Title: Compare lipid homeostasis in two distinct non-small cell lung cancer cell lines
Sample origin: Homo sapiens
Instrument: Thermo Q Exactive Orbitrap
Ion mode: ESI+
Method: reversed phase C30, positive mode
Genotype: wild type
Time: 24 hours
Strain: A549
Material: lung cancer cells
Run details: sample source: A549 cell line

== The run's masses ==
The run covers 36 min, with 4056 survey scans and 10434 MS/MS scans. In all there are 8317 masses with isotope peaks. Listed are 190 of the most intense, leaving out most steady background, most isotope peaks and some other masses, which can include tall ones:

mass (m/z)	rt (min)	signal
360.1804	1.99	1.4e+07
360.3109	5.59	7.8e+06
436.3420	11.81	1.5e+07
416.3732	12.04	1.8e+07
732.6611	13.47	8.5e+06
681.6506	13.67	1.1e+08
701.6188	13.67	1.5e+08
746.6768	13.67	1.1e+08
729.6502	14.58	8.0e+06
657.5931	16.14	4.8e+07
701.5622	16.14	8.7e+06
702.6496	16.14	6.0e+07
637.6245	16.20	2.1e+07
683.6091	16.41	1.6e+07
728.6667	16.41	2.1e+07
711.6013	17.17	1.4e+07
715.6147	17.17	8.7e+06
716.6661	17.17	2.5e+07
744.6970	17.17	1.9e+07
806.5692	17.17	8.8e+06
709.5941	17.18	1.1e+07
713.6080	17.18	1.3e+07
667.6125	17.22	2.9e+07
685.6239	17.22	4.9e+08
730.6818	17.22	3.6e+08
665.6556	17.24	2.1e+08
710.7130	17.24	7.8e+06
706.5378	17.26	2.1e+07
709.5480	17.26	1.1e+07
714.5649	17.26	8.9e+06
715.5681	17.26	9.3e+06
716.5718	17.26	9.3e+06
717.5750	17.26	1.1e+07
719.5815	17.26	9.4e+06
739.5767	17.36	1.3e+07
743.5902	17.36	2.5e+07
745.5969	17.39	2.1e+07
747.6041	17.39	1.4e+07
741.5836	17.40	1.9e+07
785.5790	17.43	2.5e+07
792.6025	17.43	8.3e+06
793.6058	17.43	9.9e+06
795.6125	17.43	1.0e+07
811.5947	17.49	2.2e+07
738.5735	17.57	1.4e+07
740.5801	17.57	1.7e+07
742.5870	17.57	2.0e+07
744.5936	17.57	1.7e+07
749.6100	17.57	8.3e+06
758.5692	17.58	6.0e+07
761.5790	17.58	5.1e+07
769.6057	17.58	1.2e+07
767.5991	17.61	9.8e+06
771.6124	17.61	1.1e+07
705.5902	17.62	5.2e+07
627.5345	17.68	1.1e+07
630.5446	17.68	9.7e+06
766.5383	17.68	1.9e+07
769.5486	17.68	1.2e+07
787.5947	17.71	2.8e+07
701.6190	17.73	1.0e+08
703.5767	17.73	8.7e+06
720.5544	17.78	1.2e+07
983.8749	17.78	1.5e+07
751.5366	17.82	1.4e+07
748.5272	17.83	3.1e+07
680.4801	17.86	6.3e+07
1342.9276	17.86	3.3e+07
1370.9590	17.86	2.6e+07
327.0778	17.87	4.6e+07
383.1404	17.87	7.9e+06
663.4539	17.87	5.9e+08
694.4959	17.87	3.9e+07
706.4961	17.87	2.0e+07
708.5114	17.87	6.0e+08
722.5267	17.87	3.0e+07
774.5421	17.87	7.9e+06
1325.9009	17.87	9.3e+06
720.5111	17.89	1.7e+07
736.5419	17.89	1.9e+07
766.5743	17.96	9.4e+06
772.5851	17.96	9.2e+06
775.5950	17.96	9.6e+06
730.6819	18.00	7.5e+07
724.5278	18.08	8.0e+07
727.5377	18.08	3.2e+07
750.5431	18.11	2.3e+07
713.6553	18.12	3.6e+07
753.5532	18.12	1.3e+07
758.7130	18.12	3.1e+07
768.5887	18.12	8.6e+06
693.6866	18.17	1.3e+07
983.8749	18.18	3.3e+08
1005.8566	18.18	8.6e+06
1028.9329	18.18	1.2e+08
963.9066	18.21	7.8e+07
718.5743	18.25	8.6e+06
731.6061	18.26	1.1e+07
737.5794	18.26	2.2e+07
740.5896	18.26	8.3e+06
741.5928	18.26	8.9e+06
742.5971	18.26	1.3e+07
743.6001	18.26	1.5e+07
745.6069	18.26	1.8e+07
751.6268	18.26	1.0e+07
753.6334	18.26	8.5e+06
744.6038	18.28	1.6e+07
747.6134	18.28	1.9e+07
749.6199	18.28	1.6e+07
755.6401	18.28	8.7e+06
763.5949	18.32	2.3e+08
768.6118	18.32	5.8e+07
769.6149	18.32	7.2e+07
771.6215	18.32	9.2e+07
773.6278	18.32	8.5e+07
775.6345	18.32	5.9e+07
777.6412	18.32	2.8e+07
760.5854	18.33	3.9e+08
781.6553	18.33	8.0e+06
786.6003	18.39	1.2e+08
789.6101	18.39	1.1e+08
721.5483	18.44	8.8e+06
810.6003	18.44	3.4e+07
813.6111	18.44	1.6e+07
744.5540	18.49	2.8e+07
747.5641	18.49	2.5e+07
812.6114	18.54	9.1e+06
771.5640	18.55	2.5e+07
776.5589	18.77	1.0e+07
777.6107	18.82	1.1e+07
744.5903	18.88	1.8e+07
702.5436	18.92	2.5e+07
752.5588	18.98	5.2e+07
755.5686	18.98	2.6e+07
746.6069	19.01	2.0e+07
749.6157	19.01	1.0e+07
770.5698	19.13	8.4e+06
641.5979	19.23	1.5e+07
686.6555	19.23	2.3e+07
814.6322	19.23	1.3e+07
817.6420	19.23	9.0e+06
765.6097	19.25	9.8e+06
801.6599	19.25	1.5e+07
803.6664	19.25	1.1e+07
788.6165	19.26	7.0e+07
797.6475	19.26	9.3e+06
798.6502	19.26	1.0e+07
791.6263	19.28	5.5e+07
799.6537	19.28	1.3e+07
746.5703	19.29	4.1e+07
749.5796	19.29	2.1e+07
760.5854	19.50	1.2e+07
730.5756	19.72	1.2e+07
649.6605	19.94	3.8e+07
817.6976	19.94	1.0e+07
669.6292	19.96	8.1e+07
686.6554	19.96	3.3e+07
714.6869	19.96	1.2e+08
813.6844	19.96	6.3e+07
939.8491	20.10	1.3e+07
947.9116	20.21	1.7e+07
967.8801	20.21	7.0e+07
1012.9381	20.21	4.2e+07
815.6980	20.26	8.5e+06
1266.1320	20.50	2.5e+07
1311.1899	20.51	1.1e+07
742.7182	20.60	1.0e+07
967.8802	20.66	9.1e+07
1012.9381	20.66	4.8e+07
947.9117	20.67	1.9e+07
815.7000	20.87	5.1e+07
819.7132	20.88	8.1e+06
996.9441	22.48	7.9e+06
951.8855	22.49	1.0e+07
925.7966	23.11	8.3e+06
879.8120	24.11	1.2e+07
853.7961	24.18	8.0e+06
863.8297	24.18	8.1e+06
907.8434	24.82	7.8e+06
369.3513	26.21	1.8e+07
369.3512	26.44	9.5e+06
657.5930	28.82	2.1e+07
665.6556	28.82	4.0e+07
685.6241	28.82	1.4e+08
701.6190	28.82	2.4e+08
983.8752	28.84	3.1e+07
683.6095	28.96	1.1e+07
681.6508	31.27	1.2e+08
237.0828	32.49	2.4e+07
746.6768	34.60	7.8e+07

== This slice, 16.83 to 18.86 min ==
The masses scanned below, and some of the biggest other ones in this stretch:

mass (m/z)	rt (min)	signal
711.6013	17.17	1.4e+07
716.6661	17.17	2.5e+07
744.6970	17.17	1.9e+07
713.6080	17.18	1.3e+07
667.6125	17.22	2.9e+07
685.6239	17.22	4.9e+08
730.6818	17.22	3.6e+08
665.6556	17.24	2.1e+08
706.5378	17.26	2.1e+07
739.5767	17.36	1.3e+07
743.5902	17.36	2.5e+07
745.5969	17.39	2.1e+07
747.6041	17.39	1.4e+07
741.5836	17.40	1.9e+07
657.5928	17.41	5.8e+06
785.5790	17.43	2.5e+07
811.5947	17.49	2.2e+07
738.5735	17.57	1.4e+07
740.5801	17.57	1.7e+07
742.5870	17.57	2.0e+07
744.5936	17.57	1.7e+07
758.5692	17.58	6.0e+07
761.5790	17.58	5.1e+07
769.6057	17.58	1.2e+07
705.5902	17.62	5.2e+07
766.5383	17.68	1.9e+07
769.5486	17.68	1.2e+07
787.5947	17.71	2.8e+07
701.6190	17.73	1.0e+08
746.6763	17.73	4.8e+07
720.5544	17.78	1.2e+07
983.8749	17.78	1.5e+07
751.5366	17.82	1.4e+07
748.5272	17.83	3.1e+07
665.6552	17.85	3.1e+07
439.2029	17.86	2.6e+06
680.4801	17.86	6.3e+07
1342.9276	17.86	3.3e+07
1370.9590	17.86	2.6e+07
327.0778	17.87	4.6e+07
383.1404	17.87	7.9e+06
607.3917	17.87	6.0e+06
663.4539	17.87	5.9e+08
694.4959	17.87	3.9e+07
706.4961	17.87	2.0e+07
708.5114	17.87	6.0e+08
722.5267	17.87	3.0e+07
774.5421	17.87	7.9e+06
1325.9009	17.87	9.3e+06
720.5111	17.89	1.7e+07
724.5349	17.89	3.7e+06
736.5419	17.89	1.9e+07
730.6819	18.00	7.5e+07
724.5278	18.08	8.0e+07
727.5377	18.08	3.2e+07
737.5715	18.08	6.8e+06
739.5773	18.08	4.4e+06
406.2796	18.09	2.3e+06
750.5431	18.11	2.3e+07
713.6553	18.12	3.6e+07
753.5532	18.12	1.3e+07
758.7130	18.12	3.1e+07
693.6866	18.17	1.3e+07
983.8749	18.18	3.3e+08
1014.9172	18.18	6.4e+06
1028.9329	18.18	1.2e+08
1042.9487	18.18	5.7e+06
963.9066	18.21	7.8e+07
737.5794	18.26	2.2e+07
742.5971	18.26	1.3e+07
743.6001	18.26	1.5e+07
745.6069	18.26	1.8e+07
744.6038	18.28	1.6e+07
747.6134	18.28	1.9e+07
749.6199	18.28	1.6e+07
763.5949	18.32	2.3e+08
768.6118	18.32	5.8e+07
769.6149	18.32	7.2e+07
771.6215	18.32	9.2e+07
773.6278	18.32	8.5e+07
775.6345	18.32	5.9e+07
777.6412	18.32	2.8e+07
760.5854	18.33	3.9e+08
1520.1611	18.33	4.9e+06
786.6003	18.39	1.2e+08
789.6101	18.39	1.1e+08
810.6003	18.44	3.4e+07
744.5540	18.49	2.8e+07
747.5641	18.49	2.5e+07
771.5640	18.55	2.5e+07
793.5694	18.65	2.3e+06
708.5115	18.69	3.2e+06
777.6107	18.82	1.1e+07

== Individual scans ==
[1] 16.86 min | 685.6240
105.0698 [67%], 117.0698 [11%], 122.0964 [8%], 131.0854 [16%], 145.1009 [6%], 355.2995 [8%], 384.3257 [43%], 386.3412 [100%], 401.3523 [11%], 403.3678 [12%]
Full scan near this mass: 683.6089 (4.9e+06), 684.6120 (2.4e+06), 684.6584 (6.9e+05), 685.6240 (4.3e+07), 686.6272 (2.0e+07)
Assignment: Ion C44H81N2O3+, likely [M+H]+ of C44H80N2O3; structure open. Class: Fatty Acyls.
Peak formulas, by exact mass:
- 403.3678 C26H47N2O+
- 401.3523 C26H45N2O+
- 386.3412 C26H44NO+
- 384.3257 C26H42NO+
- 355.2995 C25H39O+
- 145.1009 C11H13+
- 131.0854 C10H11+
- 122.0964 C8H12N+
- 117.0698 C9H9+
- 105.0698 C8H9+

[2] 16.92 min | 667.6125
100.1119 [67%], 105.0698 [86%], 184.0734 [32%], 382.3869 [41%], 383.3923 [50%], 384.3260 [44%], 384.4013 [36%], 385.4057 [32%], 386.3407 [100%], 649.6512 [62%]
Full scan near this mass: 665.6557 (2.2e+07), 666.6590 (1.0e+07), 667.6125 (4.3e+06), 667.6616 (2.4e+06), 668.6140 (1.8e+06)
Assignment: Formula candidates: C44H79N2O2+, score 0.60. Under C44H79N2O2+: assigned ions: 386.3407 C26H44NO+, 385.4057 C25H53O2+, 384.3260 C26H42NO+, 105.0698 C8H9+, 100.1119 C6H14N+.

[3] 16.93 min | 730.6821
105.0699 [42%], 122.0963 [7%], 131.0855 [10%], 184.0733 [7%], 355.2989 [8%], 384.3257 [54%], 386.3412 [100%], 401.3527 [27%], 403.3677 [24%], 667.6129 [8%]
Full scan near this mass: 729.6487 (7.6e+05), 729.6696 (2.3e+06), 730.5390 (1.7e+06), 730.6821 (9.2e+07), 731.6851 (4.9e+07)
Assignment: Formula candidates: C44H93NO4P+, score 0.15; C46H88N3O3+, score 0.12. Low-mass fragments fit 131.0855 C10H11+, 122.0963 C8H12N+, 105.0699 C8H9+.

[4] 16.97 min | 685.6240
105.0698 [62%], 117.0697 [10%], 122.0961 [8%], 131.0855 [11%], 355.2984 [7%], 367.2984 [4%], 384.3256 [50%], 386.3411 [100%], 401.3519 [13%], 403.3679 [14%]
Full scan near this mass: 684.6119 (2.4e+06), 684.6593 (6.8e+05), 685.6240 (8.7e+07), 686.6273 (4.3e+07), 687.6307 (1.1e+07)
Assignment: Best ion formula, uncertain: C44H81N2O3+.
Peak formulas, by exact mass:
- 403.3679 C26H47N2O+
- 401.3519 C26H45N2O+
- 386.3411 C26H44NO+
- 384.3256 C26H42NO+
- 355.2984 C25H39O+
- 131.0855 C10H11+
- 122.0961 C8H12N+
- 117.0697 C9H9+
- 105.0698 C8H9+
Structure candidates for C44H80N2O3 [M+H]+, most likely first:
- CCCCCCCCCCCCCCCCCC(=O)NCc1cccc(CNC(=O)CCCCCCCCCCC(O)CCCCCC)c1 15%
- CCCCCCCCCCCCCCCCCC(=O)NCc1ccc(CNC(=O)CCCCCCCCCCC(O)CCCCCC)cc1 (in silico) 4%
- not listed 81%

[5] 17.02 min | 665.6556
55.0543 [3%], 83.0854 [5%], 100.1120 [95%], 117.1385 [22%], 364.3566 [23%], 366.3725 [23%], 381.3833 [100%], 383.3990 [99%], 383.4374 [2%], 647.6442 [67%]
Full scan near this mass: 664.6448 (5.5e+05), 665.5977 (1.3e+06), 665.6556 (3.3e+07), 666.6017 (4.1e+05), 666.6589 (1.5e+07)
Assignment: Ion C42H85N2O3+, likely [M+H]+ of C42H84N2O3; structure open. Class: Fatty Acyls.
Peak formulas, by exact mass:
- 647.6442 C42H83N2O2+ loss of H2O
- 383.3990 C24H51N2O+
- 381.3833 C24H49N2O+
- 366.3725 C24H48NO+
- 364.3566 C24H46NO+
- 117.1385 C6H17N2+
- 100.1120 C6H14N+
- 83.0854 C6H11+
Structure candidates for C42H84N2O3 [M+H]+, most likely first:
- CCCCCCCCCCCCCCCCCC(=O)NCCCCCCNC(=O)CCCCCCCCCCC(O)CCCCCC (in silico) 18%
- CCCCCCCCCCCCCCCCCC(=O)NCCCCCCNC(=O)CC(O)CCCCCCCCCCCCCCC (in silico) 3%
- not listed 79%

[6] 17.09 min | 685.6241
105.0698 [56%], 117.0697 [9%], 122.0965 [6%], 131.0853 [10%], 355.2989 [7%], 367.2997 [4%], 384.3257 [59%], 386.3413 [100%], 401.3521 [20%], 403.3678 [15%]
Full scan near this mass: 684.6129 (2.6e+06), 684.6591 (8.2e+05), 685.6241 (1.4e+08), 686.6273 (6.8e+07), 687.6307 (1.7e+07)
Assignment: Best ion formula, uncertain: C44H81N2O3+.
Peak formulas, by exact mass:
- 403.3678 C26H47N2O+
- 401.3521 C26H45N2O+
- 386.3413 C26H44NO+
- 384.3257 C26H42NO+
- 355.2989 C25H39O+
- 131.0853 C10H11+
- 122.0965 C8H12N+
- 117.0697 C9H9+
- 105.0698 C8H9+
Structure candidates for C44H80N2O3 [M+H]+, most likely first:
- CCCCCCCCCCCCCCCCCC(=O)NCc1cccc(CNC(=O)CCCCCCCCCCC(O)CCCCCC)c1 15%
- CCCCCCCCCCCCCCCCCC(=O)NCc1ccc(CNC(=O)CCCCCCCCCCC(O)CCCCCC)cc1 (in silico) 4%
- not listed 81%

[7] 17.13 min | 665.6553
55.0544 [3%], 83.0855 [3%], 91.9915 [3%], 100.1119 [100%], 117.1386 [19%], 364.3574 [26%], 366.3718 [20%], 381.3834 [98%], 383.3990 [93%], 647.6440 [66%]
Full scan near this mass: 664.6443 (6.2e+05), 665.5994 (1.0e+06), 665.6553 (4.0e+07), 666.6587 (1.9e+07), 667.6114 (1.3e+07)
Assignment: Ion C42H85N2O3+, likely [M+H]+ of C42H84N2O3; structure open. Class: Fatty Acyls.
Peak formulas, by exact mass:
- 647.6440 C42H83N2O2+ loss of H2O
- 383.3990 C24H51N2O+
- 381.3834 C24H49N2O+
- 366.3718 C24H48NO+
- 364.3574 C24H46NO+
- 117.1386 C6H17N2+
- 100.1119 C6H14N+
Structure candidates for C42H84N2O3 [M+H]+, most likely first:
- CCCCCCCCCCCCCCCCCC(=O)NCCCCCCNC(=O)CCCCCCCCCCC(O)CCCCCC (in silico) 18%
- CCCCCCCCCCCCCCCCCC(=O)NCCCCCCNC(=O)CC(O)CCCCCCCCCCCCCCC (in silico) 3%
- not listed 79%

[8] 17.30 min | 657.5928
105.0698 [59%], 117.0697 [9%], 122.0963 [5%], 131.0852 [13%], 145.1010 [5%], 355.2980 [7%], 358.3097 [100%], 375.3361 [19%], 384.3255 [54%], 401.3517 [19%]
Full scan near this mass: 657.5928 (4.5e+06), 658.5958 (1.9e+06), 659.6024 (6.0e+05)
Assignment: Best ion formula, uncertain: C42H77N2O3+.
Peak formulas, by exact mass:
- 401.3517 C26H45N2O+
- 384.3255 C26H42NO+
- 375.3361 C24H43N2O+
- 358.3097 C24H40NO+
- 355.2980 C25H39O+
- 145.1010 C11H13+
- 131.0852 C10H11+
- 122.0963 C8H12N+
- 117.0697 C9H9+
- 105.0698 C8H9+

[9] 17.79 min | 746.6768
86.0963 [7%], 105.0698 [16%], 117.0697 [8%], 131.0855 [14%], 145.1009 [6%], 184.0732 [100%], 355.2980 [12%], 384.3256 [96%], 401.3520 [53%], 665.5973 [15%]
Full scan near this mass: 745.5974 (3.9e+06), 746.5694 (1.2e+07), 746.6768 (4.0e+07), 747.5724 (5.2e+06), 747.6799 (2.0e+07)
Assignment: Formula candidates: C44H93NO5P+, score 0.16. Low-mass fragments fit 145.1009 C11H13+, 131.0855 C10H11+, 117.0697 C9H9+, 105.0698 C8H9+, 86.0963 C5H12N+.

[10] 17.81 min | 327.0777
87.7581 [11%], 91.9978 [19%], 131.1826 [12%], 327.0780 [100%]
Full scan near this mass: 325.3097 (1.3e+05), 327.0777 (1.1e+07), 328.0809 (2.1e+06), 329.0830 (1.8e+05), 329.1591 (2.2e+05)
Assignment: Best ion formula, uncertain: C18H16O4P+. May be an in-source fragment.

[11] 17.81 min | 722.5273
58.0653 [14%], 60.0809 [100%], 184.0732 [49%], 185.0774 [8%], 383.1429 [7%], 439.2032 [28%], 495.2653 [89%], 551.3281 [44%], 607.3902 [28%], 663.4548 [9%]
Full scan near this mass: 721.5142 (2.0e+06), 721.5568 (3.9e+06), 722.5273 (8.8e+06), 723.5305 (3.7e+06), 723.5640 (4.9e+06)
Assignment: Low-mass fragments fit 60.0809 C3H10N+, 58.0653 C3H8N+.

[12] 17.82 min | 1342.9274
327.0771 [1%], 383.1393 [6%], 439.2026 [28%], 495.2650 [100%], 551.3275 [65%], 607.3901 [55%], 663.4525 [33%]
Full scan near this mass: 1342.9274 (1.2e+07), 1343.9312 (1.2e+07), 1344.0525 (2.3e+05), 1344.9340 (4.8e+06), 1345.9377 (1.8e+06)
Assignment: Composition C84H130NO8P2+; not identified further. Another ion of the same compound would help confirm this. Much of the strong signal is not assigned to this ion.

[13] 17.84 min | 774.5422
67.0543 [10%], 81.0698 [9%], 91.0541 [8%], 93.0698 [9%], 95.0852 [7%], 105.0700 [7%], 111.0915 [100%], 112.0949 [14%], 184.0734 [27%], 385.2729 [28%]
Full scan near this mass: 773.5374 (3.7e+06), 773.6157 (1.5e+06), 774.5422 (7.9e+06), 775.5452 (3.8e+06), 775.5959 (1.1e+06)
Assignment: Composition C45H77NO7P+; not identified further. Much of the strong signal is not assigned to this ion.

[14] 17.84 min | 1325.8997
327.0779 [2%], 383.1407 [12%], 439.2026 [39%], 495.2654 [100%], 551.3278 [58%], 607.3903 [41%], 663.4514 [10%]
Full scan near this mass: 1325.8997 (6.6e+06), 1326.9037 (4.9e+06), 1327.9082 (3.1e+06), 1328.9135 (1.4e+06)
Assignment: [2M+H]+ of C42H63O4P, probably Tris(2,4-di-tert-butylphenyl)phosphate, CC(C)(C)c1ccc(OP(=O)(Oc2ccc(C(C)(C)C)cc2C(C)(C)C)Oc2ccc(C(C)(C)C)cc2C(C)(C)C)c(C(C)(C)C)c1. Class: Organic phosphoric acids and derivatives. Another ion of the same compound would help confirm this.

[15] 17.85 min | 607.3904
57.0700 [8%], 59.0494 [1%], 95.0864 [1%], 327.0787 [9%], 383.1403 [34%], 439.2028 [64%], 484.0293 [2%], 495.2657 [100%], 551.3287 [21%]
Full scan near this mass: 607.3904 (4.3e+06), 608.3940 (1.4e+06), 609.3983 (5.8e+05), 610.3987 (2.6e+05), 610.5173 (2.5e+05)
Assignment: Ion C38H56O4P+, likely [M+H]+ of C38H55O4P; structure open. Class: Organic phosphoric acids and derivatives.
Peak formulas, by exact mass:
- 551.3287 C34H48O4P+ loss of C4H8
- 495.2657 C30H40O4P+ loss of C8H16
- 439.2028 C26H32O4P+ loss of C12H24
- 383.1403 C22H24O4P+
- 57.0700 C4H9+
Structure candidates for C38H55O4P [M+H]+, most likely first:
- CC(C)(C)c1ccc(OP(=O)(Oc2ccc(C(C)(C)C)cc2C(C)(C)C)Oc2ccc(C(C)(C)C)cc2C(C)(C)C)cc1 (in silico) 16%
- (2-tert-butylphenyl) bis(2,4-ditert-butylphenyl) phosphate, CC(C)(C)c1ccc(OP(=O)(Oc2ccccc2C(C)(C)C)Oc2ccc(C(C)(C)C)cc2C(C)(C)C)c(C(C)(C)C)c1 4%
- not listed 80%

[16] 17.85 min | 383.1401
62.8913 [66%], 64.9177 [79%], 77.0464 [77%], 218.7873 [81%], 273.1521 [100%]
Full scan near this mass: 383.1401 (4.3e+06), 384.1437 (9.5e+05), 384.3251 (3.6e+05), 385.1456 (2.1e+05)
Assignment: Comes out with scan 14, whose fragments include this mass, so it may be a piece formed before the scan. From this scan alone: Best ion formula, uncertain: C22H24O4P+. A better scan would help confirm this. Much of the strong signal is not assigned to this ion.

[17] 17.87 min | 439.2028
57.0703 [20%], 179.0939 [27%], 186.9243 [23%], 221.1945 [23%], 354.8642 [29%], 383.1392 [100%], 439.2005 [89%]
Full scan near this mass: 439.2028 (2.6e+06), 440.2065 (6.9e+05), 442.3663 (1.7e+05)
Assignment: Appears at about the same time as scan 14, whose fragments include this mass, so it may be a piece broken off in the ion source. Going by this scan only: Best ion formula, uncertain: C26H32O4P+.
Peak formulas, by exact mass:
- 439.2005 precursor
- 383.1392 C22H24O4P+ loss of C4H8
- 57.0703 C4H9+

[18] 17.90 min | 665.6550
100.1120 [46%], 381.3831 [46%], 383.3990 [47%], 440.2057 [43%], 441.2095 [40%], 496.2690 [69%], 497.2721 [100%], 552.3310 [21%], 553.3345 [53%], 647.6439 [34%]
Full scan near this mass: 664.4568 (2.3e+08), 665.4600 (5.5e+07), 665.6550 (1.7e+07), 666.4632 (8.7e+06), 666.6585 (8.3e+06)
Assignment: Ion C42H85N2O3+, likely [M+H]+ of C42H84N2O3; structure open. Much of the strong signal is not assigned to this ion. The spectrum may be mixed.

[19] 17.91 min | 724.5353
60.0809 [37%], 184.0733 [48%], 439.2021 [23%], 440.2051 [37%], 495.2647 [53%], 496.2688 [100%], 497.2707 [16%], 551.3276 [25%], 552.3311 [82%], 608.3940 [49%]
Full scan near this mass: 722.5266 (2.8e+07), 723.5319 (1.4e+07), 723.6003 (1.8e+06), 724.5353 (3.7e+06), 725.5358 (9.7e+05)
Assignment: Low-mass fragments fit 60.0809 C3H10N+.

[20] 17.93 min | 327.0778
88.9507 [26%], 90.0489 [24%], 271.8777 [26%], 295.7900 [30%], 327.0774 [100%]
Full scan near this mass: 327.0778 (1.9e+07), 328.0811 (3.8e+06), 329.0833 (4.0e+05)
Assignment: Best ion formula, uncertain: C18H16O4P+. May be an in-source fragment.

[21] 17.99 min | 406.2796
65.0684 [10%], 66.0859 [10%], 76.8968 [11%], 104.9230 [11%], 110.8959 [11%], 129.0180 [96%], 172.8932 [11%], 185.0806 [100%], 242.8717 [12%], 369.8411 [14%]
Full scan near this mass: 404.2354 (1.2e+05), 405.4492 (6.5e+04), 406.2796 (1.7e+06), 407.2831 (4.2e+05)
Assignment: Ion C20H40NO7+, likely [M+NH4]+ of C20H36O7; structure open. Class: Carboxylic acids and derivatives. A better scan would help confirm this.
Peak formulas, by exact mass:
- 185.0806 C9H13O4+
- 129.0180 C5H5O4+
Structure candidates for C20H36O7 [M+NH4]+, most likely first:
- CCCCCCOC(=O)C(O)(CC(=O)OCCCC)CC(=O)OCCCC 25%
- CCCCCCOC(=O)CC(O)(CC(=O)OCCCC)C(=O)OCCCC (in silico) 13%
- tributyl 2-ethoxypropane-1,2,3-tricarboxylate, CCCCOC(=O)CC(CC(=O)OCCCC)(OCC)C(=O)OCCCC 3%
- not listed 59%

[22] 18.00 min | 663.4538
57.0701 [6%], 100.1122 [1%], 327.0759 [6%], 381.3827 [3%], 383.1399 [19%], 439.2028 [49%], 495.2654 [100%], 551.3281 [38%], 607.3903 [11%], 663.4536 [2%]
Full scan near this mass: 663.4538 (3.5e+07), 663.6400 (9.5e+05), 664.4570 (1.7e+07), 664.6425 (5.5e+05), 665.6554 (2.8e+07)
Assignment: Elutes with scan 14, and together they fit one molecule, C42H63O4P, as [2M+H]+ there and [M+H]+ here. [M+H]+, C42H63O4P, c1cc(C(C)(C)C)cc(C(C)(C)C)c1OP(=O)(Oc1ccc(C(C)(C)C)cc1C(C)(C)C)Oc1ccc(C(C)(C)C)cc1C(C)(C)C, Tris(2,4-di-tert-butylphenyl)phosphate [level 2]. Compound class: Organic acids and derivatives / Organic phosphoric acids and derivatives.
Peak formulas, by exact mass:
- 663.4536 precursor
- 607.3903 C38H56O4P+ loss of C4H8
- 551.3281 C34H48O4P+ loss of C8H16
- 495.2654 C30H40O4P+ loss of C12H24
- 439.2028 C26H32O4P+
- 383.1399 C22H24O4P+

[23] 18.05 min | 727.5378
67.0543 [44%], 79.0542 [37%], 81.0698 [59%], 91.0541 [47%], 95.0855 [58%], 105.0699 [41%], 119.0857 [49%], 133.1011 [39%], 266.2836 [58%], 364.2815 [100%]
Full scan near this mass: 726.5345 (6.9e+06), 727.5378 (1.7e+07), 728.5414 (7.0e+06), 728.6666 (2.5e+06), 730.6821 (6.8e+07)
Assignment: Formula candidates: C40H76N2O7P+, score 0.52. Under C40H76N2O7P+: assigned product ions: 266.2836 C18H36N+, 133.1011 C10H13+, 119.0857 C9H11+, 105.0699 C8H9+, 95.0855 C7H11+, 91.0541 C7H7+, 81.0698 C6H9+, 79.0542 C6H7+, 67.0543 C5H7+.

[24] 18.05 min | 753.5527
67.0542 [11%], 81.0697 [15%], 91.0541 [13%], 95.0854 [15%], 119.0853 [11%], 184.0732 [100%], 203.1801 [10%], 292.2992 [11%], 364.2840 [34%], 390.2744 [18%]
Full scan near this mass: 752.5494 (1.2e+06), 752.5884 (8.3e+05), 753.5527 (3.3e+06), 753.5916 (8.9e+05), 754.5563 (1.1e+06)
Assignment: Formula candidates: C42H78N2O7P+, score 0.40. Low-mass fragments fit 119.0853 C9H11+, 95.0854 C7H11+, 91.0541 C7H7+, 81.0697 C6H9+, 67.0542 C5H7+.

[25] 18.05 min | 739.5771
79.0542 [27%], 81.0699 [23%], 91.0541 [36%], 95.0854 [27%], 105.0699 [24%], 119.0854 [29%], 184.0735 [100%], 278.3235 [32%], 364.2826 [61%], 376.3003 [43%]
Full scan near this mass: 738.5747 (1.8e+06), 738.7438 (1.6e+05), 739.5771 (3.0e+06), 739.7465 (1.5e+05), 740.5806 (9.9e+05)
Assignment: Low-mass fragments fit 119.0854 C9H11+, 105.0699 C8H9+, 95.0854 C7H11+, 91.0541 C7H7+, 81.0699 C6H9+, 79.0542 C6H7+.

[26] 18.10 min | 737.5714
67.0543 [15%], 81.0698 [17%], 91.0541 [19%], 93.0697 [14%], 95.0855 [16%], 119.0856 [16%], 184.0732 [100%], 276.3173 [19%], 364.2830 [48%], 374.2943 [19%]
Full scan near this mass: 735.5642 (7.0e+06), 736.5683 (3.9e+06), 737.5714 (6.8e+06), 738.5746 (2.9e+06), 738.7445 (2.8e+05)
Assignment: Low-mass fragments fit 119.0856 C9H11+, 95.0855 C7H11+, 93.0697 C7H9+, 91.0541 C7H7+, 81.0698 C6H9+, 67.0543 C5H7+.

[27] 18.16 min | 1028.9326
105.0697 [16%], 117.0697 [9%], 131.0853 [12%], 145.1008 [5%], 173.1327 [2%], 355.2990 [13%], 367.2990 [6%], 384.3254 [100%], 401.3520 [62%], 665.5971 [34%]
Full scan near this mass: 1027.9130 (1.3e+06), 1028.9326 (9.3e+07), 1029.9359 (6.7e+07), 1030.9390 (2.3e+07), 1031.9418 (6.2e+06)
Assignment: Low-mass fragments fit 131.0853 C10H11+, 117.0697 C9H9+, 105.0697 C8H9+.

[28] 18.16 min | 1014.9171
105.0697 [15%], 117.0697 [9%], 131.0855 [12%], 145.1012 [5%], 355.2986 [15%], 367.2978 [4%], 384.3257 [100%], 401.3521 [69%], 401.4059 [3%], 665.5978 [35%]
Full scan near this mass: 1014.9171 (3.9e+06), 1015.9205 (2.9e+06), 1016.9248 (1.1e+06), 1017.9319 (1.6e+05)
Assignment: Low-mass fragments fit 145.1012 C11H13+, 131.0855 C10H11+, 117.0697 C9H9+, 105.0697 C8H9+.

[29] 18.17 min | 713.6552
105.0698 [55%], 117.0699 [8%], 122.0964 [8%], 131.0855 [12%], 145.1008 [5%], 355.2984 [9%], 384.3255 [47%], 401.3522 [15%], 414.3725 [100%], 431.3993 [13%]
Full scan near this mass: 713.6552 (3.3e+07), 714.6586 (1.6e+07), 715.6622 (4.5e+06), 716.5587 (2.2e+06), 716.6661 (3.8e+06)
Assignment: Formula candidates: C46H85N2O3+, score 0.90. Top candidate: [M+H]+ of C46H84N2O3. Under C46H85N2O3+: fragments: 431.3993 C28H51N2O+, 414.3725 C28H48NO+, 401.3522 C26H45N2O+, 384.3255 C26H42NO+, 355.2984 C25H39O+, 145.1008 C11H13+, 131.0855 C10H11+, 122.0964 C8H12N+, 117.0699 C9H9+, 105.0698 C8H9+.

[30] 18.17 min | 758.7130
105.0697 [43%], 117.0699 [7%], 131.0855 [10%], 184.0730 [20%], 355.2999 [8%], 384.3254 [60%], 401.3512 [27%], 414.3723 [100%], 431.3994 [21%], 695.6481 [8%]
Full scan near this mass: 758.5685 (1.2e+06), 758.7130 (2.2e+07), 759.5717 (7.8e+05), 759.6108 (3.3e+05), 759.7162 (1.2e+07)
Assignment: Formula candidates: C48H92N3O3+, score 0.15; C46H97NO4P+, score 0.09. Low-mass fragments fit 131.0855 C10H11+, 117.0699 C9H9+, 105.0697 C8H9+.

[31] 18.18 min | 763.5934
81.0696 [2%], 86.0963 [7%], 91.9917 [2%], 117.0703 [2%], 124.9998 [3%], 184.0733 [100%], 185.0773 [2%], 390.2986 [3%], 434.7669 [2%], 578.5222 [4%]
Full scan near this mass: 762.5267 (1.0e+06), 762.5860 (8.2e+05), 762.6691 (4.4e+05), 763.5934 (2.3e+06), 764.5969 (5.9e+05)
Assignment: Best ion formula, uncertain: C41H84N2O8P+.
Peak formulas, by exact mass:
- 184.0733 C5H15NO4P+
- 86.0963 C5H12N+

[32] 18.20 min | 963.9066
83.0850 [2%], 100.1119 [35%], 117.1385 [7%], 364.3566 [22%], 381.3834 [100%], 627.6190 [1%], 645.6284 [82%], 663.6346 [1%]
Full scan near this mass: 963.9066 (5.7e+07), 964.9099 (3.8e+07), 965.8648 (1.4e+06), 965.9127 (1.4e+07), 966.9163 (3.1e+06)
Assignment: Low-mass fragments fit 117.1385 C6H17N2+, 100.1119 C6H14N+.

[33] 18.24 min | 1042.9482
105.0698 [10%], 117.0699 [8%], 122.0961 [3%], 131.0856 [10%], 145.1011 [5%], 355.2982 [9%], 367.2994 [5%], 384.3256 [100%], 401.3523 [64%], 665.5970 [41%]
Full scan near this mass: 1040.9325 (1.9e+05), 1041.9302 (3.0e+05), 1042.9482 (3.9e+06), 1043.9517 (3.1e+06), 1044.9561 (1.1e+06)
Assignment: Low-mass fragments fit 131.0856 C10H11+, 117.0699 C9H9+, 105.0698 C8H9+.

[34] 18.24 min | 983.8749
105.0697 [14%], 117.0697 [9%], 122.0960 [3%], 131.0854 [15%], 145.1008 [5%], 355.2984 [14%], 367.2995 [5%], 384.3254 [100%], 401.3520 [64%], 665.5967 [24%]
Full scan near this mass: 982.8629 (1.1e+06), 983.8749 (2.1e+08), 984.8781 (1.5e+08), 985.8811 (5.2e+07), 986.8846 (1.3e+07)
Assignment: Low-mass fragments fit 145.1008 C11H13+, 131.0854 C10H11+, 117.0697 C9H9+, 105.0697 C8H9+.

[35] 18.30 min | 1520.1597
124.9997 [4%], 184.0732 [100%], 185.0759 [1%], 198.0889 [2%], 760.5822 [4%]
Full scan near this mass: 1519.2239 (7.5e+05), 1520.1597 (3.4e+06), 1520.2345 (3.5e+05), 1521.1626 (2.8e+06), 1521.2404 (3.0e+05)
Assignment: Likely the lipid PC 34:1 (C42H82NO8P, [2M+H]+). Another ion of the same compound would help confirm this.
Peak formulas, by exact mass:
- 184.0732 C5H15NO4P+
- 124.9997 C2H6O4P+

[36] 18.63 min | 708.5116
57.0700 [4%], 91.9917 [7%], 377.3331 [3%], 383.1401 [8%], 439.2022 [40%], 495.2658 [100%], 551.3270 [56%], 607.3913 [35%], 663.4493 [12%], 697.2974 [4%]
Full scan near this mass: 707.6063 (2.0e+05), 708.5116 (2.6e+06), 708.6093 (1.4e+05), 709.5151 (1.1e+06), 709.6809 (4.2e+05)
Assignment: Formula candidates: C44H71NO4P+, score 0.25.

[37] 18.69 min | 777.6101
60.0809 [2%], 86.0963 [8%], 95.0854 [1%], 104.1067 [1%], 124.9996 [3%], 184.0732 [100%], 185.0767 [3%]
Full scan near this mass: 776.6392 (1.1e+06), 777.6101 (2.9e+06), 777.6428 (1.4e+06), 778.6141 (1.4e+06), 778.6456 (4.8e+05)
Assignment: Best ion formula, uncertain: C42H86N2O8P+. Another ion of the same compound would help confirm this.
Peak formulas, by exact mass:
- 184.0732 C5H15NO4P+
- 86.0963 C5H12N+

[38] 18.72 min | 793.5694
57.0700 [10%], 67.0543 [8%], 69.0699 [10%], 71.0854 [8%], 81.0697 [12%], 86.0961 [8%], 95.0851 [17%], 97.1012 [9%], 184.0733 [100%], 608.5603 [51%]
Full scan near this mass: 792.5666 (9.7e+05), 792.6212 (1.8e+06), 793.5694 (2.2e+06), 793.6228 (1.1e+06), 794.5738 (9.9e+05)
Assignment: Likely the lipid PS 35:1 (C41H78NO10P, [M+NH4]+).
Peak formulas, by exact mass:
- 608.5603 C38H74NO4+ loss of C3H8NO6P
- 184.0733 C5H15NO4P+
- 97.1012 C7H13+
- 95.0851 C7H11+
- 86.0961 C5H12N+
- 81.0697 C6H9+
- 71.0854 C5H11+
- 69.0699 C5H9+
- 67.0543 C5H7+
- 57.0700 C4H9+

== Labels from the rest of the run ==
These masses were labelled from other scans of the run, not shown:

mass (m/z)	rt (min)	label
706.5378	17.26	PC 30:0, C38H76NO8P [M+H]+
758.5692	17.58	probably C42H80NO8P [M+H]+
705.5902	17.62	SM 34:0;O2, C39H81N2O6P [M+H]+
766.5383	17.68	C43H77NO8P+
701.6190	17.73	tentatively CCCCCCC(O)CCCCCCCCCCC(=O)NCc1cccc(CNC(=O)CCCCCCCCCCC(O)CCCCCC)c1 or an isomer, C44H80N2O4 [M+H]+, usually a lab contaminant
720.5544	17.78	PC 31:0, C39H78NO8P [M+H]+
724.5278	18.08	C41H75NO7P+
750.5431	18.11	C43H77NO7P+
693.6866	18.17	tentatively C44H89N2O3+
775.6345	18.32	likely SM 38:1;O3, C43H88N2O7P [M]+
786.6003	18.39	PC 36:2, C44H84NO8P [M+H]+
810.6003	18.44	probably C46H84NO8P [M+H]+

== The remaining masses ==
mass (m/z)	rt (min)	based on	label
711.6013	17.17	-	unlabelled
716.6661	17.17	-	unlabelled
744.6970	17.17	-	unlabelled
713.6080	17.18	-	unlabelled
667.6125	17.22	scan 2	unlabelled
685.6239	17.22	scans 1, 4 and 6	probably C44H80N2O3 [M+H]+
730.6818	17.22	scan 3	unlabelled
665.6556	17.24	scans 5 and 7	probably C42H84N2O3 [M+H]+
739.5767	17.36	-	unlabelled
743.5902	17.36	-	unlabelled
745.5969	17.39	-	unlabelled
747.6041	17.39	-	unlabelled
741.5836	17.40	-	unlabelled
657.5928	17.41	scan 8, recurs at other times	tentatively C42H77N2O3+ (perhaps background, or a peak's tail)
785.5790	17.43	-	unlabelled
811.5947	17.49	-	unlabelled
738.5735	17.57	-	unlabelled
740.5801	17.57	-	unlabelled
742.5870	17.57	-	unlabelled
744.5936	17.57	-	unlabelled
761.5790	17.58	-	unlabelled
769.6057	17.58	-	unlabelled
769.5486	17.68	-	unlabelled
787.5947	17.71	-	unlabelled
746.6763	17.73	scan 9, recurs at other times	unlabelled (perhaps background, or a peak's tail)
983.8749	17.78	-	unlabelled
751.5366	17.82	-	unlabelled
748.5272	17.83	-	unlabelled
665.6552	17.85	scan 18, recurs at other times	probably C42H84N2O3 [M+H]+ (the spectrum may be mixed) (perhaps background, or a peak's tail)
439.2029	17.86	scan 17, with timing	C26H32O4P+, probably an in-source fragment of the molecule that gives 663.4539 (putatively Tris(2,4-di-tert-butylphenyl)phosphate), usually a lab contaminant
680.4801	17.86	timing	probably [M+NH4]+ of the molecule that gives 663.4539 (putatively Tris(2,4-di-tert-butylphenyl)phosphate), usually a lab contaminant
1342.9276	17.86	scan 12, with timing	probably [2M+NH4]+ of the molecule that gives 663.4539 (putatively Tris(2,4-di-tert-butylphenyl)phosphate), usually a lab contaminant
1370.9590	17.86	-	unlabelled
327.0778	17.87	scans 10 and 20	tentatively C18H16O4P+
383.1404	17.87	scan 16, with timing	C22H24O4P+, probably an in-source fragment of the molecule that gives 663.4539 (putatively Tris(2,4-di-tert-butylphenyl)phosphate), usually a lab contaminant
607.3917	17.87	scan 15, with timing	C38H56O4P+, probably an in-source fragment of the molecule that gives 663.4539 (putatively Tris(2,4-di-tert-butylphenyl)phosphate), usually a lab contaminant
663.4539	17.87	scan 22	putatively Tris(2,4-di-tert-butylphenyl)phosphate, C42H63O4P [M+H]+, usually a lab contaminant
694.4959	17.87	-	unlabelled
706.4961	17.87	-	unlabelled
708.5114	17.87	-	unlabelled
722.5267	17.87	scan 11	unlabelled
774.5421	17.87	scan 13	probably C45H77NO7P+ (the spectrum may be mixed)
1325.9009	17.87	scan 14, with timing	probably [2M+H]+ of the molecule that gives 663.4539 (putatively Tris(2,4-di-tert-butylphenyl)phosphate), usually a lab contaminant
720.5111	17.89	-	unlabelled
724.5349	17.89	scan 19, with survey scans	probably an isotope peak of 722.5267
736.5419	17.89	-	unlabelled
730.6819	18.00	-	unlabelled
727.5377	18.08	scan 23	unlabelled
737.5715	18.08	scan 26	unlabelled
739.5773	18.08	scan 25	unlabelled
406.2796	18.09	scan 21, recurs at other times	probably C20H36O7 [M+NH4]+ (perhaps background, or a peak's tail)
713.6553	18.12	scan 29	unlabelled
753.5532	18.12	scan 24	unlabelled
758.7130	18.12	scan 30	unlabelled
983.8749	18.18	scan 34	unlabelled
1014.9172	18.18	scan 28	unlabelled
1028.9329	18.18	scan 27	unlabelled
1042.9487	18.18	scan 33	unlabelled
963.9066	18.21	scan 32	unlabelled
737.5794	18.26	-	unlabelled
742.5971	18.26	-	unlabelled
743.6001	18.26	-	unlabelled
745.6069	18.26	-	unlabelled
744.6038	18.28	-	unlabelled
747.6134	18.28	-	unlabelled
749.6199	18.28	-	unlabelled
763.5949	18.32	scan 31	tentatively C41H84N2O8P+
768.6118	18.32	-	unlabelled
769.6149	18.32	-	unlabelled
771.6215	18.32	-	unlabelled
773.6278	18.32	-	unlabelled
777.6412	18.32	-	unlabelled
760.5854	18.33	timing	probably [M+H]+ of the molecule that gives 1520.1611 (likely PC 34:1)
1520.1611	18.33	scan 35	likely PC 34:1, C42H82NO8P [2M+H]+
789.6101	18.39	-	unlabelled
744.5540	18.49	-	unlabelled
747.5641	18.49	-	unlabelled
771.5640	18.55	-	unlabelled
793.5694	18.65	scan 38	likely PS 35:1, C41H78NO10P [M+NH4]+
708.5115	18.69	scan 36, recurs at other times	unlabelled (perhaps background, or a peak's tail)
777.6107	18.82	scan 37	tentatively C42H86N2O8P+

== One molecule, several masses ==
- At 17.87 min, 7 masses probably come from one molecule, putatively Tris(2,4-di-tert-butylphenyl)phosphate (C42H63O4P), usually a lab contaminant: 663.4539 [M+H]+, 680.4801 [M+NH4]+, 1325.9009 [2M+H]+, 1342.9276 [2M+NH4]+, 383.1404 fragment, 439.2029 fragment and 607.3917 fragment.
- At 18.33 min, 2 masses probably come from one molecule, likely PC 34:1 (C42H82NO8P): 1520.1611 [2M+H]+ and 760.5854 [M+H]+.